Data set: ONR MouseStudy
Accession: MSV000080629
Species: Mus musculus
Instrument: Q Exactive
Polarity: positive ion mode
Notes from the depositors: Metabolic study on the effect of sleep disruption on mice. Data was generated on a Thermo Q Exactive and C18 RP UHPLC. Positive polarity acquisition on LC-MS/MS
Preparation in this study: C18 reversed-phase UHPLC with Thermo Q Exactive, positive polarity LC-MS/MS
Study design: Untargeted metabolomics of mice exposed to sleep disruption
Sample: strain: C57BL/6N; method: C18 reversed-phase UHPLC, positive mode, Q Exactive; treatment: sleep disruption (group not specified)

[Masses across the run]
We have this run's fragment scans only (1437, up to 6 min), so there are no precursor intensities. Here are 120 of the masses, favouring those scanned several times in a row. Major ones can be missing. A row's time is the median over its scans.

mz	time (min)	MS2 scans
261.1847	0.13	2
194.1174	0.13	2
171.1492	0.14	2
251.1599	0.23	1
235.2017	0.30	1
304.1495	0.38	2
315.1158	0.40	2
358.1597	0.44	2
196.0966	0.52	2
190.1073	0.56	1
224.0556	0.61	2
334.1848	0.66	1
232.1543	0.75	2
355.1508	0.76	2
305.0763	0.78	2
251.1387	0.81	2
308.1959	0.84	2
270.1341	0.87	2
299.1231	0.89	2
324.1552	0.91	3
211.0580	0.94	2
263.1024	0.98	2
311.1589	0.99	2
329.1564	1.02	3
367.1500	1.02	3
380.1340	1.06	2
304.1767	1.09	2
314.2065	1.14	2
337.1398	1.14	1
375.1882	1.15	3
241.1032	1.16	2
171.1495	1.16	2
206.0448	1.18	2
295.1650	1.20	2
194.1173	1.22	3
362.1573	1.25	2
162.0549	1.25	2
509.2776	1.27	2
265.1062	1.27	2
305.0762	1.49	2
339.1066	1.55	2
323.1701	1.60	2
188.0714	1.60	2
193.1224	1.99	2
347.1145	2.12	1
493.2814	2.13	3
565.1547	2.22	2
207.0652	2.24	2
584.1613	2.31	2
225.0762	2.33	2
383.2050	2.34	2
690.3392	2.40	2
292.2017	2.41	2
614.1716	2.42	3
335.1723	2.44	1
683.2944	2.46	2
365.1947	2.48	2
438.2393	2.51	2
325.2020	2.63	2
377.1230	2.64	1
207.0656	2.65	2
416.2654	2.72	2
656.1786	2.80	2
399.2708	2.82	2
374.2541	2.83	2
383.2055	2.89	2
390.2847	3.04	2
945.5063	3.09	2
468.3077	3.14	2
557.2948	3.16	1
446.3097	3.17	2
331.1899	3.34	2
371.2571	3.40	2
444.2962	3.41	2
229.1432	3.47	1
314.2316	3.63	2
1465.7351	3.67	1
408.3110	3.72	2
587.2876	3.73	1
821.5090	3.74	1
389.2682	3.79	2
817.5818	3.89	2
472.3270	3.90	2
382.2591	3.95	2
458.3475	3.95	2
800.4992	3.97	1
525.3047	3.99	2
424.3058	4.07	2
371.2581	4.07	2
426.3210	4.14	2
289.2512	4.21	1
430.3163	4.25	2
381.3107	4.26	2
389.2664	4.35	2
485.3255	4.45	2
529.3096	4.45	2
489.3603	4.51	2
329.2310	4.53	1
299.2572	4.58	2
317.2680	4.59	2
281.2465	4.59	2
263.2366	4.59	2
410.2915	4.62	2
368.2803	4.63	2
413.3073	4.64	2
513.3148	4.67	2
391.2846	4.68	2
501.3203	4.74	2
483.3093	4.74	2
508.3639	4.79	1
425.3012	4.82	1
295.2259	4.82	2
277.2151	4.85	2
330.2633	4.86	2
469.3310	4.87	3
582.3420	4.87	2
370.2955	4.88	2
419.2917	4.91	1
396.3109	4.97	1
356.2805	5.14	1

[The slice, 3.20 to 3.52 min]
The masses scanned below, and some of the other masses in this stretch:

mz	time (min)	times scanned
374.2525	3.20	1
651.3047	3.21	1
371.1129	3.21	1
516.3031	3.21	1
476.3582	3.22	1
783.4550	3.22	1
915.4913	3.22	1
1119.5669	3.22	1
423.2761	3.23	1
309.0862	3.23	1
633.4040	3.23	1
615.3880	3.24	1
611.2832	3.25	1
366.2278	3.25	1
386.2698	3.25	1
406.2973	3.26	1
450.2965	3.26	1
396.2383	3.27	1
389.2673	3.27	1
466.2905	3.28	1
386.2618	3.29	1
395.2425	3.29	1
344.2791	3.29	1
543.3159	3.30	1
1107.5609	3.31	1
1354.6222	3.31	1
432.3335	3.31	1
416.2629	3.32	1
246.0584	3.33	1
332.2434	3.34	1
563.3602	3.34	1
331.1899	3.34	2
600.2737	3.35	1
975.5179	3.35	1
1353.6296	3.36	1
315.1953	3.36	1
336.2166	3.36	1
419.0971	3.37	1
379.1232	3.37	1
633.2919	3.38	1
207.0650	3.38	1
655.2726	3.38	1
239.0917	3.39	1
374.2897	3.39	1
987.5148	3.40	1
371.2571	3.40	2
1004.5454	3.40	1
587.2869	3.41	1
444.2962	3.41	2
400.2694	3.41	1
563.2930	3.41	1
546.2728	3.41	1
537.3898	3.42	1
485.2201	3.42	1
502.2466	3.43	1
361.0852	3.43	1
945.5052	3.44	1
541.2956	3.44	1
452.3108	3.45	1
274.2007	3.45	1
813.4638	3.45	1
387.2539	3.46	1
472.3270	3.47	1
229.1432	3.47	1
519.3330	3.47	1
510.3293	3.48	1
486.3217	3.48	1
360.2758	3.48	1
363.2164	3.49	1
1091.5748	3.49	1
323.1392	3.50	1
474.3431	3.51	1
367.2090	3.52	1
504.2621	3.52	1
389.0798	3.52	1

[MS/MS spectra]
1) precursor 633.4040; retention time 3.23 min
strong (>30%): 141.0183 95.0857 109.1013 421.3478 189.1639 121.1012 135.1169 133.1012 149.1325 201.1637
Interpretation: Low-mass fragments fit 149.1325 C11H17+, 135.1169 C10H15+, 133.1012 C10H13+, 109.1013 C8H13+, 95.0857 C7H11+. Formula: undetermined. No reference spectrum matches.

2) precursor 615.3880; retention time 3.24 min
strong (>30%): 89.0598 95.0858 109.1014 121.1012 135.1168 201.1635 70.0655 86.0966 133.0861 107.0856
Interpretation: Low-mass fragments fit 135.1168 C10H15+, 109.1014 C8H13+, 107.0856 C8H11+, 95.0858 C7H11+, 89.0598 C4H9O2+, 86.0966 C5H12N+, 70.0655 C4H8N+. Possible markers: 89.0598 (polyethylene glycol unit), 86.0966 (leucine or isoleucine immonium), 70.0655 (proline immonium). Formula: undetermined. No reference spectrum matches.

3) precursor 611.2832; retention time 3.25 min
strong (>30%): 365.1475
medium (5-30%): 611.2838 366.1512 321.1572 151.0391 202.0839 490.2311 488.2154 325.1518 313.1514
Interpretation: Likely formula C33H40N4O6 ([M+Na]+, ion C33H40N4NaO6+). Confidence 0.96. Class: Tetrapyrroles and derivatives.
Peaks:
151.0391: C8H7O3+
202.0839: C10H13NNaO2+
611.2838: C33H40N4NaO6+ (precursor)
Ranked candidates for C33H40N4O6 [M+Na]+:
C=CC1=C(C)C(Cc2[nH]c(Cc3[nH]c(CC4NC(=O)C(C)=C4C=C)c(C)c3CCC(=O)O)c(CCC(=O)O)c2C)NC1=O 46%
C=CC1=C(C)C(Cc2[nH]c(Cc3[nH]c(CC4NC(=O)C(C=C)=C4C)c(C)c3CCC(=O)O)c(CCC(=O)O)c2C)NC1=O (in silico) 4%
something else 50%

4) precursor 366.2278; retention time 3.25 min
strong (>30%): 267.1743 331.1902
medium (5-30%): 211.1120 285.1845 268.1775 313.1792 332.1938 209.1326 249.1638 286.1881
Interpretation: Likely formula C20H28O5 ([M+NH4]+, ion C20H32NO5+). Confidence 0.95. Class: Prenol lipids.
Peaks:
249.1638: C19H21+
267.1743: C19H23O+
285.1845: C19H25O2+
313.1792: C20H25O3+ (2 H2O + NH3 lost)
331.1902: C20H27O4+ (H2O + NH3 lost)

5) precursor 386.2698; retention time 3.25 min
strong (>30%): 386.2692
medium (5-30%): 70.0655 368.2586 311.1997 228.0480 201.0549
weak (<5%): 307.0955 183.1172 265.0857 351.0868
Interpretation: Ion formula probably C24H36NO3+. Confidence 0.90.
Peaks:
70.0655: C4H8N+
183.1172: C14H15+
201.0549: C12H9O3+ (C12H27N lost)
311.1997: C21H27O2+ (C3H9NO lost)
368.2586: C24H34NO2+ (H2O lost)
386.2692: C24H36NO3+ (precursor)

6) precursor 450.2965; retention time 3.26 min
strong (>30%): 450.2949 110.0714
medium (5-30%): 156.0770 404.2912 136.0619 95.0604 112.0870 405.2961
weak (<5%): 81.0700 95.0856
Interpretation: Likely formula C24H39N3O5 ([M+H]+, ion C24H40N3O5+). Confidence 0.75. Class: Carboxylic acids and derivatives.
Peaks:
81.0700: C6H9+
95.0604: C5H7N2+
95.0856: C7H11+
110.0714: C5H8N3+
112.0870: C5H10N3+
156.0770: C6H10N3O2+
404.2912: C23H38N3O3+ (CH2O2 lost)
450.2949: C24H40N3O5+ (precursor)

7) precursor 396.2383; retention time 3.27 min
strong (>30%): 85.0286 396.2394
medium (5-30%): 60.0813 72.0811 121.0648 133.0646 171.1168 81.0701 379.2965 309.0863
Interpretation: CAR 14:4;O2, C21H33NO6, [M+H]+; acylcarnitine by its class-specific fragments.
Peaks:
60.0813: C3H10N+
72.0811: C4H10N+
81.0701: C6H9+
85.0286: C4H5O2+
121.0648: C8H9O+
133.0646: C9H9O+
171.1168: C13H15+
396.2394: C21H34NO6+ (precursor)

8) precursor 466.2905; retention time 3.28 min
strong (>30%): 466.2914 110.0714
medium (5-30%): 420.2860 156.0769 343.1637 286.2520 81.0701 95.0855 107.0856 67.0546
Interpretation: Ion formula probably C24H40N3O6+. Confidence 0.64.
Peaks:
67.0546: C5H7+
81.0701: C6H9+
95.0855: C7H11+
107.0856: C8H11+
110.0714: C5H8N3+
156.0769: C6H10N3O2+
286.2520: C20H32N+ (C4H8N2O6 lost)
420.2860: C23H38N3O4+ (CH2O2 lost)
466.2914: C24H40N3O6+ (precursor)

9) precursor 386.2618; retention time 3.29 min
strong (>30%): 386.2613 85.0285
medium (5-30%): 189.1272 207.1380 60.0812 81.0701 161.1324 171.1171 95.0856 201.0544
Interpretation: Low-mass fragments fit 171.1171 C13H15+, 161.1324 C12H17+, 95.0856 C7H11+, 85.0285 C4H5O2+, 81.0701 C6H9+, 60.0812 C3H10N+. Possible markers: 85.0285 (the acylcarnitine marker). Formula: undetermined. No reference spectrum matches.

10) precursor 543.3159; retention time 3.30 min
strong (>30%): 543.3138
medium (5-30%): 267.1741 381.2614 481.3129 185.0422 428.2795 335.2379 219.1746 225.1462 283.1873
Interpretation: Precursor loses C6H10O5 to 381.2614. Formula: undetermined. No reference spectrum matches.

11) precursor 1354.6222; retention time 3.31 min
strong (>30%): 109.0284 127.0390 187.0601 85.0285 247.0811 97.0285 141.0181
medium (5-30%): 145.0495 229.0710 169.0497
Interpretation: Low-mass fragments fit 85.0285 C4H5O2+. Formula: undetermined. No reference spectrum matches.

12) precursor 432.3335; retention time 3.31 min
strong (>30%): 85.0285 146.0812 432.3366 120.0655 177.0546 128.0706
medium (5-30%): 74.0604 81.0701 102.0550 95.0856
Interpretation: acylcarnitine; CAR 16:0;O2; C23H45NO6; [M+H]+.
Peaks:
74.0604: C3H8NO+
81.0701: C6H9+
85.0285: C4H5O2+
95.0856: C7H11+
102.0550: C4H8NO2+
120.0655: C4H10NO3+
128.0706: C6H10NO2+
146.0812: C6H12NO3+
177.0546: C10H9O3+
432.3366: C23H46NO6+ (precursor)

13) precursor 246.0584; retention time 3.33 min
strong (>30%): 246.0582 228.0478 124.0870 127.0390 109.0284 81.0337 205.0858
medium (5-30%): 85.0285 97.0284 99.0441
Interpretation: Likely formula C13H11NO2S ([M+H]+, ion C13H12NO2S+). Confidence 0.80.
Peaks:
81.0337: C5H5O+ (C8H7NOS lost)
85.0285: C4H5O2+ (C9H7NS lost)
97.0284: C5H5O2+ (C8H7NS lost)
99.0441: C5H7O2+ (C8H5NS lost)
109.0284: C6H5O2+ (C7H7NS lost)
228.0478: C13H10NOS+ (H2O lost)
246.0582: C13H12NO2S+ (precursor)

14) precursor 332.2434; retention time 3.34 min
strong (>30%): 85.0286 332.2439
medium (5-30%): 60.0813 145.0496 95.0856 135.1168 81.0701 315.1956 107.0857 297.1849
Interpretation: Level 3: CAR 10:0;O | C17H33NO5 | [M+H]+.
Peaks:
60.0813: C3H10N+
81.0701: C6H9+
85.0286: C4H5O2+
95.0856: C7H11+
107.0857: C8H11+
135.1168: C10H15+
145.0496: C6H9O4+ (C11H25NO lost)
332.2439: C17H34NO5+ (precursor)

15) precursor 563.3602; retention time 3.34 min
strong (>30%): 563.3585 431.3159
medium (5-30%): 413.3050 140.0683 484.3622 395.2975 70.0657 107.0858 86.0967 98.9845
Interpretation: Low-mass fragments fit 107.0858 C8H11+, 86.0967 C5H12N+, 70.0657 C4H8N+. Possible markers: 86.0967 (leucine or isoleucine immonium), 70.0657 (proline immonium). Formula: undetermined. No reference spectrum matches.

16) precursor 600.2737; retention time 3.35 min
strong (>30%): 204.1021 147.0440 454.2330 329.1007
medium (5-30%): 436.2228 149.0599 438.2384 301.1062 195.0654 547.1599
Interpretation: Formula: undetermined. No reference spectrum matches.

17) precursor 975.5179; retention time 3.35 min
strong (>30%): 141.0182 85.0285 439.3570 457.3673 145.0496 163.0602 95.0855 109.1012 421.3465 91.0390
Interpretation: Composition C48H79O20+; not identified further. Confidence 1.00.
Peaks:
85.0285: C4H5O2+
91.0390: C3H7O3+
95.0855: C7H11+
109.1012: C8H13+
141.0182: C6H5O4+
145.0496: C6H9O4+
163.0602: C6H11O5+
421.3465: C30H45O+
439.3570: C30H47O2+
457.3673: C30H49O3+

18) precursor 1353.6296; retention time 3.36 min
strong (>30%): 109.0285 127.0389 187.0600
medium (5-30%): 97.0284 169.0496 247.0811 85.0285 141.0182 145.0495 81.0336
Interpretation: Ion formula probably C63H101O31+. Confidence 0.78.
Peaks:
81.0336: C5H5O+
85.0285: C4H5O2+
97.0284: C5H5O2+
109.0285: C6H5O2+
127.0389: C6H7O3+
141.0182: C6H5O4+
145.0495: C6H9O4+
169.0496: C8H9O4+
187.0600: C8H11O5+
247.0811: C10H15O7+

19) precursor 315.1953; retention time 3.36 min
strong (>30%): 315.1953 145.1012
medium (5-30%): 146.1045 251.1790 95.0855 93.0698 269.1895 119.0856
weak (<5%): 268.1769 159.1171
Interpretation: Composition C20H27O3+; not identified further. Confidence 1.00.
Peaks:
93.0698: C7H9+
95.0855: C7H11+
119.0856: C9H11+ (C11H16O3 lost)
145.1012: C11H13+ (C9H14O3 lost)
159.1171: C12H15+ (C8H12O3 lost)
251.1790: C19H23+ (CH2O2 + H2O lost)
269.1895: C19H25O+ (CH2O2 lost)
315.1953: C20H27O3+ (precursor)

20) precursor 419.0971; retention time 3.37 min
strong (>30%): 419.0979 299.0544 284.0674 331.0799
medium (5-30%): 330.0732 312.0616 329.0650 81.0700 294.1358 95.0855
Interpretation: Low-mass fragments fit 95.0855 C7H11+, 81.0700 C6H9+. Formula: undetermined. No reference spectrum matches.

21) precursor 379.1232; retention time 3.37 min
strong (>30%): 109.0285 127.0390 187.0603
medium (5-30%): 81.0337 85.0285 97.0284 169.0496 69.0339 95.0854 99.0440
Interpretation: Likely formula C15H22O11 ([M+H]+, ion C15H23O11+). Confidence 0.83.
Peaks:
69.0339: C4H5O+
81.0337: C5H5O+
85.0285: C4H5O2+
95.0854: C7H11+
97.0284: C5H5O2+
99.0440: C5H7O2+
109.0285: C6H5O2+
127.0390: C6H7O3+
169.0496: C8H9O4+
187.0603: C8H11O5+ (C7H12O6 lost)

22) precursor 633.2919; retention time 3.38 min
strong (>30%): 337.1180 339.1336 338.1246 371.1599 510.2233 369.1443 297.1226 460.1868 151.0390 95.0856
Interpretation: Tentatively C=CC1=C(C)C(Cc2[nH]c(C3c4[nH]c(CC5NC(=O)C(C)=C5CCO)c(C)c4C(=O)C3C(=O)OC)c(CCC(=O)O)c2C)NC1=O (C34H40N4O8, [M+H]+). Confidence 0.66.
Peaks:
95.0856: C7H11+
151.0390: C8H7O3+
297.1226: C17H17N2O3+
337.1180: C19H17N2O4+
338.1246: C16H20NO7+
339.1336: C19H19N2O4+
369.1443: C20H21N2O5+
371.1599: C20H23N2O5+
460.1868: C26H26N3O5+ (C8H15NO3 lost)
510.2233: C27H32N3O7+ (C7H9NO lost)
Ranked candidates for C34H40N4O8 [M+H]+:
C=CC1=C(C)C(Cc2[nH]c(C3c4[nH]c(CC5NC(=O)C(C)=C5CCO)c(C)c4C(=O)C3C(=O)OC)c(CCC(=O)O)c2C)NC1=O 66%
something else 34%

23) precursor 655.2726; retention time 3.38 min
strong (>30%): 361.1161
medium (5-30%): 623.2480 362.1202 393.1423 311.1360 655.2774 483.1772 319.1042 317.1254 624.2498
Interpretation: Appears at about the same time as scan 22, and the two masses fit one molecule, C34H40N4O8, as [M+H]+ there and [M+Na]+ here. That would make the ion C34H40N4NaO8+.
Peaks:
623.2480: C33H36N4NaO7+ (CH4O lost)
655.2774: C34H40N4NaO8+ (precursor)
Ranked candidates for C34H40N4O8 [M+Na]+:
C=CC1=C(C)C(Cc2[nH]c(C3c4[nH]c(CC5NC(=O)C(C)=C5CCO)c(C)c4C(=O)C3C(=O)OC)c(CCC(=O)O)c2C)NC1=O 44%
something else 56%

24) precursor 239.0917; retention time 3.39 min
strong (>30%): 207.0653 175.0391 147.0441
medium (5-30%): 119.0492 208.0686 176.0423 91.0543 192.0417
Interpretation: [M+H]+ of C12H14O5, probably Methyl sinapate, COC(=O)C=Cc1cc(OC)c(O)c(OC)c1. Confidence 0.76. Class: Cinnamic acids and derivatives.
Peaks:
91.0543: C7H7+ benzyl/tropylium
119.0492: C8H7O+ (C4H8O4 lost)
147.0441: C9H7O2+ coumaroyl acylium
175.0391: C10H7O3+
207.0653: C11H11O4+ (CH4O lost)
Ranked candidates for C12H14O5 [M+H]+:
Methyl sinapate, COC(=O)C=Cc1cc(OC)c(O)c(OC)c1 76%
methyl 5-hydroxy-4-methoxy-2-(1-methoxyethenyl)benzoate, C=C(OC)c1cc(OC)c(O)cc1C(=O)OC 7%
something else 17%

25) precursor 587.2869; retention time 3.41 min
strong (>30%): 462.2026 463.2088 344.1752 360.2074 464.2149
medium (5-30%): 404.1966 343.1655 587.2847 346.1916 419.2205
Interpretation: Likely formula C33H38N4O6 ([M+H]+, ion C33H39N4O6+). Confidence 0.89. Class: Tetrapyrroles and derivatives.
Peaks:
343.1655: C19H23N2O4+
344.1752: C22H22N3O+
346.1916: C22H24N3O+
360.2074: C23H26N3O+
404.1966: C24H26N3O3+ (C9H13NO3 lost)
462.2026: C26H28N3O5+ (C7H11NO lost)
463.2088: C26H29N3O5+•
587.2847: C33H39N4O6+ (precursor)
Ranked candidates for C33H38N4O6 [M+H]+:
C=CC1=C(C)C(=O)NC1=CC1=NC(=Cc2[nH]c(CC3NC(=O)C(CC)=C3C)c(C)c2CCC(=O)O)C(CCC(=O)O)=C1C (in silico) 12%
something else 88%

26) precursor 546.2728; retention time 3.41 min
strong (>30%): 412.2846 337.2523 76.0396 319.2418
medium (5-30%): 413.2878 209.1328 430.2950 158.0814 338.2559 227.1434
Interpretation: Tentatively CC(CCC(=O)NCC(=O)O)C1CCC2C3C(O)CC4CC(OS(=O)(=O)O)CCC4(C)C3CC(O)C12C or a related isomer (C26H43NO9S, [M+H]+). Confidence 0.52. Class: Steroids and steroid derivatives.
Peaks:
76.0396: C2H6NO2+
158.0814: C7H12NO3+
209.1328: C16H17+
227.1434: C16H19O+
319.2418: C24H31+
337.2523: C24H33O+
412.2846: C23H40O6+•
Ranked candidates for C26H43NO9S [M+H]+:
CC(CCC(=O)NCC(=O)O)C1CCC2C3C(O)CC4CC(OS(=O)(=O)O)CCC4(C)C3CC(O)C12C 20%
CC(CCC(=O)NCC(=O)O)C1CCC2C3C(OS(=O)(=O)O)CC4CC(O)CCC4(C)C3CC(O)C12C 6%
something else 74%

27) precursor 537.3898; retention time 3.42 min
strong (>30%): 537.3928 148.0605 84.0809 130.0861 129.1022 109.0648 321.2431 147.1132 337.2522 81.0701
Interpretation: Likely formula C30H52N2O6 ([M+H]+, ion C30H53N2O6+). Confidence 0.82. Class: Steroids and steroid derivatives.
Peaks:
81.0701: C6H9+
84.0809: C5H10N+
109.0648: C7H9O+
129.1022: C6H13N2O+
130.0861: C6H12NO2+
147.1132: C6H15N2O2+
148.0605: C5H10NO4+
321.2431: C20H33O3+
537.3928: C30H53N2O6+ (precursor)

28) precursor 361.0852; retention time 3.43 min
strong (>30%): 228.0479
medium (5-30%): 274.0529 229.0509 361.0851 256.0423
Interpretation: Candidate ion formulas, none certain: C17H17N2O5S+ 0.68. Top candidate: [M+H]+ of C17H16N2O5S. Assuming C17H17N2O5S+: fragment formulas: 274.0529 C14H12NO3S+, 256.0423 C14H10NO2S+, 228.0479 C13H10NOS+. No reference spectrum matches.

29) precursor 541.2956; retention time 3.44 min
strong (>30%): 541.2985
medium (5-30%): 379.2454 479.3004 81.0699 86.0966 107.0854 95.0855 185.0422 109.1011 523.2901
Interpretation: Precursor loses C6H10O5 to 379.2454. Low-mass fragments fit 109.1011 C8H13+, 107.0854 C8H11+, 95.0855 C7H11+, 86.0966 C5H12N+, 81.0699 C6H9+. Possible markers: 86.0966 (leucine or isoleucine immonium). Candidate ion formulas, none certain: C27H45N2O7S+ 0.09. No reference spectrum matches.

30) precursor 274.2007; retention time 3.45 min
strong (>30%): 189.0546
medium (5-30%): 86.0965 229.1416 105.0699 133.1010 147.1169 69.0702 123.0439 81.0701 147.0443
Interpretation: Composition C14H28NO4+; not identified further. This scan alone may not settle the call. Confidence 0.90.
Peaks:
69.0702: C5H9+
81.0701: C6H9+ (C8H19NO4 lost)
105.0699: C8H9+
123.0439: C7H7O2+
133.1010: C10H13+
147.1169: C11H15+

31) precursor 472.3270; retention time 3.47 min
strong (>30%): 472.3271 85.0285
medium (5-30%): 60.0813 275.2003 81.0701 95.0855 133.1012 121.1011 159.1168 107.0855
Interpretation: Likely formula C25H45NO7 ([M+H]+, ion C25H46NO7+). Confidence 0.98. Class: Fatty Acyls.
Peaks:
60.0813: C3H10N+
81.0701: C6H9+
85.0285: C4H5O2+
95.0855: C7H11+
107.0855: C8H11+
133.1012: C10H13+
159.1168: C12H15+
472.3271: C25H46NO7+ (precursor)

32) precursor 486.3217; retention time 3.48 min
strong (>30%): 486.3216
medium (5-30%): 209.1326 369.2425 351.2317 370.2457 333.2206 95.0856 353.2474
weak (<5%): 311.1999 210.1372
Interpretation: Ion formula probably C29H44NO5+. Confidence 0.53.
Peaks:
95.0856: C7H11+
209.1326: C16H17+
311.1999: C21H27O2+ (C8H17NO3 lost)
351.2317: C24H31O2+ (C5H13NO3 lost)
353.2474: C24H33O2+ (C5H11NO3 lost)
369.2425: C24H33O3+ (C5H11NO2 lost)
486.3216: C29H44NO5+ (precursor)

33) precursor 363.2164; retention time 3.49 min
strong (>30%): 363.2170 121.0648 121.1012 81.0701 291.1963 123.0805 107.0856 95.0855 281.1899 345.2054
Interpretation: Precursor loses H2O to 345.2054. Low-mass fragments fit 107.0856 C8H11+, 95.0855 C7H11+, 81.0701 C6H9+. Formula: undetermined. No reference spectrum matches.

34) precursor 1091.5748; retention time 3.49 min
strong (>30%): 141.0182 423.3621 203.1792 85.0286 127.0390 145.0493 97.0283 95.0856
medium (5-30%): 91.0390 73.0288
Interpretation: Low-mass fragments fit 95.0856 C7H11+, 91.0390 C3H7O3+, 85.0286 C4H5O2+, 73.0288 C3H5O2+. Formula: undetermined. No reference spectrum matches.

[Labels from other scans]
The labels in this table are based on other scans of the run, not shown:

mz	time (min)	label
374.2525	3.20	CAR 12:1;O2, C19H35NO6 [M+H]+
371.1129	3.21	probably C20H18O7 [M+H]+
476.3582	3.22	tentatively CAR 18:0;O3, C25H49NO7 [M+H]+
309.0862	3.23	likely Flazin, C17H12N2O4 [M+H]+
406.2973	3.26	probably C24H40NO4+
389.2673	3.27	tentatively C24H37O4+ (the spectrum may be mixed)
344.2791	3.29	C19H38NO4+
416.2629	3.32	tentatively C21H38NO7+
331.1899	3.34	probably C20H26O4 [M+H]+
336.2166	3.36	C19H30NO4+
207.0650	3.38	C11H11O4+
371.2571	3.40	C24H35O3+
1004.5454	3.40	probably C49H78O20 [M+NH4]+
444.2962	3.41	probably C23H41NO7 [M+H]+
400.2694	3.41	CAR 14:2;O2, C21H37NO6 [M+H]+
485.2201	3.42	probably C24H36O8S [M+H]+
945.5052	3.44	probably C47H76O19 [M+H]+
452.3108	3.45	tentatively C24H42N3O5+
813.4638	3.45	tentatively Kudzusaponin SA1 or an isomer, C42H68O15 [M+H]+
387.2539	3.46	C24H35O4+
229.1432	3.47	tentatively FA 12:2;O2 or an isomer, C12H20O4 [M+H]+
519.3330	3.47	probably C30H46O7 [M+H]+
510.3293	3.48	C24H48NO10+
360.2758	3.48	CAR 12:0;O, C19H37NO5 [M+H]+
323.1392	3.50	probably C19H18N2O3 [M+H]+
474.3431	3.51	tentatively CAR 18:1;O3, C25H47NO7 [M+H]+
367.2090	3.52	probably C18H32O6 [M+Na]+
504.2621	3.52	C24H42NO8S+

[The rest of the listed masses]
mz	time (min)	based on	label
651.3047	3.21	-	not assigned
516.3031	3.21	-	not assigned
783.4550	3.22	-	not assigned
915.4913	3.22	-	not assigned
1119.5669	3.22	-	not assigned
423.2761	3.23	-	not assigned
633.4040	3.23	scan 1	not assigned
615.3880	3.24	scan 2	not assigned
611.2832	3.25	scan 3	probably C33H40N4O6 [M+Na]+
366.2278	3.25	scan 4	probably C20H28O5 [M+NH4]+
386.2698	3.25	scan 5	tentatively C24H36NO3+
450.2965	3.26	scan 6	probably C24H39N3O5 [M+H]+
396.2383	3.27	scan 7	CAR 14:4;O2, C21H33NO6 [M+H]+
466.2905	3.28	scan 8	tentatively C24H40N3O6+
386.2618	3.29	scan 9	not assigned
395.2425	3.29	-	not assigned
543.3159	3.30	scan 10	not assigned
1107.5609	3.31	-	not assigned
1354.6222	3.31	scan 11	not assigned
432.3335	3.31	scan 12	CAR 16:0;O2, C23H45NO6 [M+H]+
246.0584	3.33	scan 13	probably C13H11NO2S [M+H]+
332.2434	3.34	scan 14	CAR 10:0;O, C17H33NO5 [M+H]+
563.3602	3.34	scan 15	not assigned
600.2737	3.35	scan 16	not assigned
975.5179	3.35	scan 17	C48H79O20+
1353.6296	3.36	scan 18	tentatively C63H101O31+
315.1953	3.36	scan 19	C20H27O3+
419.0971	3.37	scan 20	not assigned
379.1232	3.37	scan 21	probably C15H22O11 [M+H]+
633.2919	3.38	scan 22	tentatively C=CC1=C(C)C(Cc2[nH]c(C3c4[nH]c(CC5NC(=O)C(C)=C5CCO)c(C)c4C(=O)C3C(=O)OC)c(CCC(=O)O)c2C)NC1=O, C34H40N4O8 [M+H]+
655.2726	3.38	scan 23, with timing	probably [M+Na]+ of the molecule that gives 633.2919 (C34H40N4O8)
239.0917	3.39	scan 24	likely Methyl sinapate, C12H14O5 [M+H]+
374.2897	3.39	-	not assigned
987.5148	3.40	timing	probably [M+H]+ of the molecule that gives 1004.5454 (C49H78O20)
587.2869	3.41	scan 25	probably C33H38N4O6 [M+H]+
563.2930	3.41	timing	probably [M+2Na-H]+ of the molecule that gives 519.3330 (C30H46O7)
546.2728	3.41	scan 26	tentatively CC(CCC(=O)NCC(=O)O)C1CCC2C3C(O)CC4CC(OS(=O)(=O)O)CCC4(C)C3CC(O)C12C or an isomer, C26H43NO9S [M+H]+
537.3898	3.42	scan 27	probably C30H52N2O6 [M+H]+
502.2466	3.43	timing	probably [M+NH4]+ of the molecule that gives 485.2201 (C24H36O8S)
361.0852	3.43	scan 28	not assigned
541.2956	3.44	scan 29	not assigned
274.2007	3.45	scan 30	probably C14H28NO4+
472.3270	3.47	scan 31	probably C25H45NO7 [M+H]+
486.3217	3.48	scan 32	tentatively C29H44NO5+
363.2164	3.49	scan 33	not assigned
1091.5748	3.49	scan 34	not assigned
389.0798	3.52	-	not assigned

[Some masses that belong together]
- At 3.38 min, 2 masses probably come from one molecule, tentatively C=CC1=C(C)C(Cc2[nH]c(C3c4[nH]c(CC5NC(=O)C(C)=C5CCO)c(C)c4C(=O)C3C(=O)OC)c(CCC(=O)O)c2C)NC1=O (C34H40N4O8): 633.2919 [M+H]+ and 655.2726 [M+Na]+.
- At 3.40 min, 2 masses probably come from one molecule, C49H78O20: 1004.5454 [M+NH4]+ and 987.5148 [M+H]+.
- At 3.42 min, 2 masses probably come from one molecule, C24H36O8S: 485.2201 [M+H]+ and 502.2466 [M+NH4]+.
- At 3.47 min, 2 masses probably come from one molecule, C30H46O7: 519.3330 [M+H]+ and 563.2930 [M+2Na-H]+.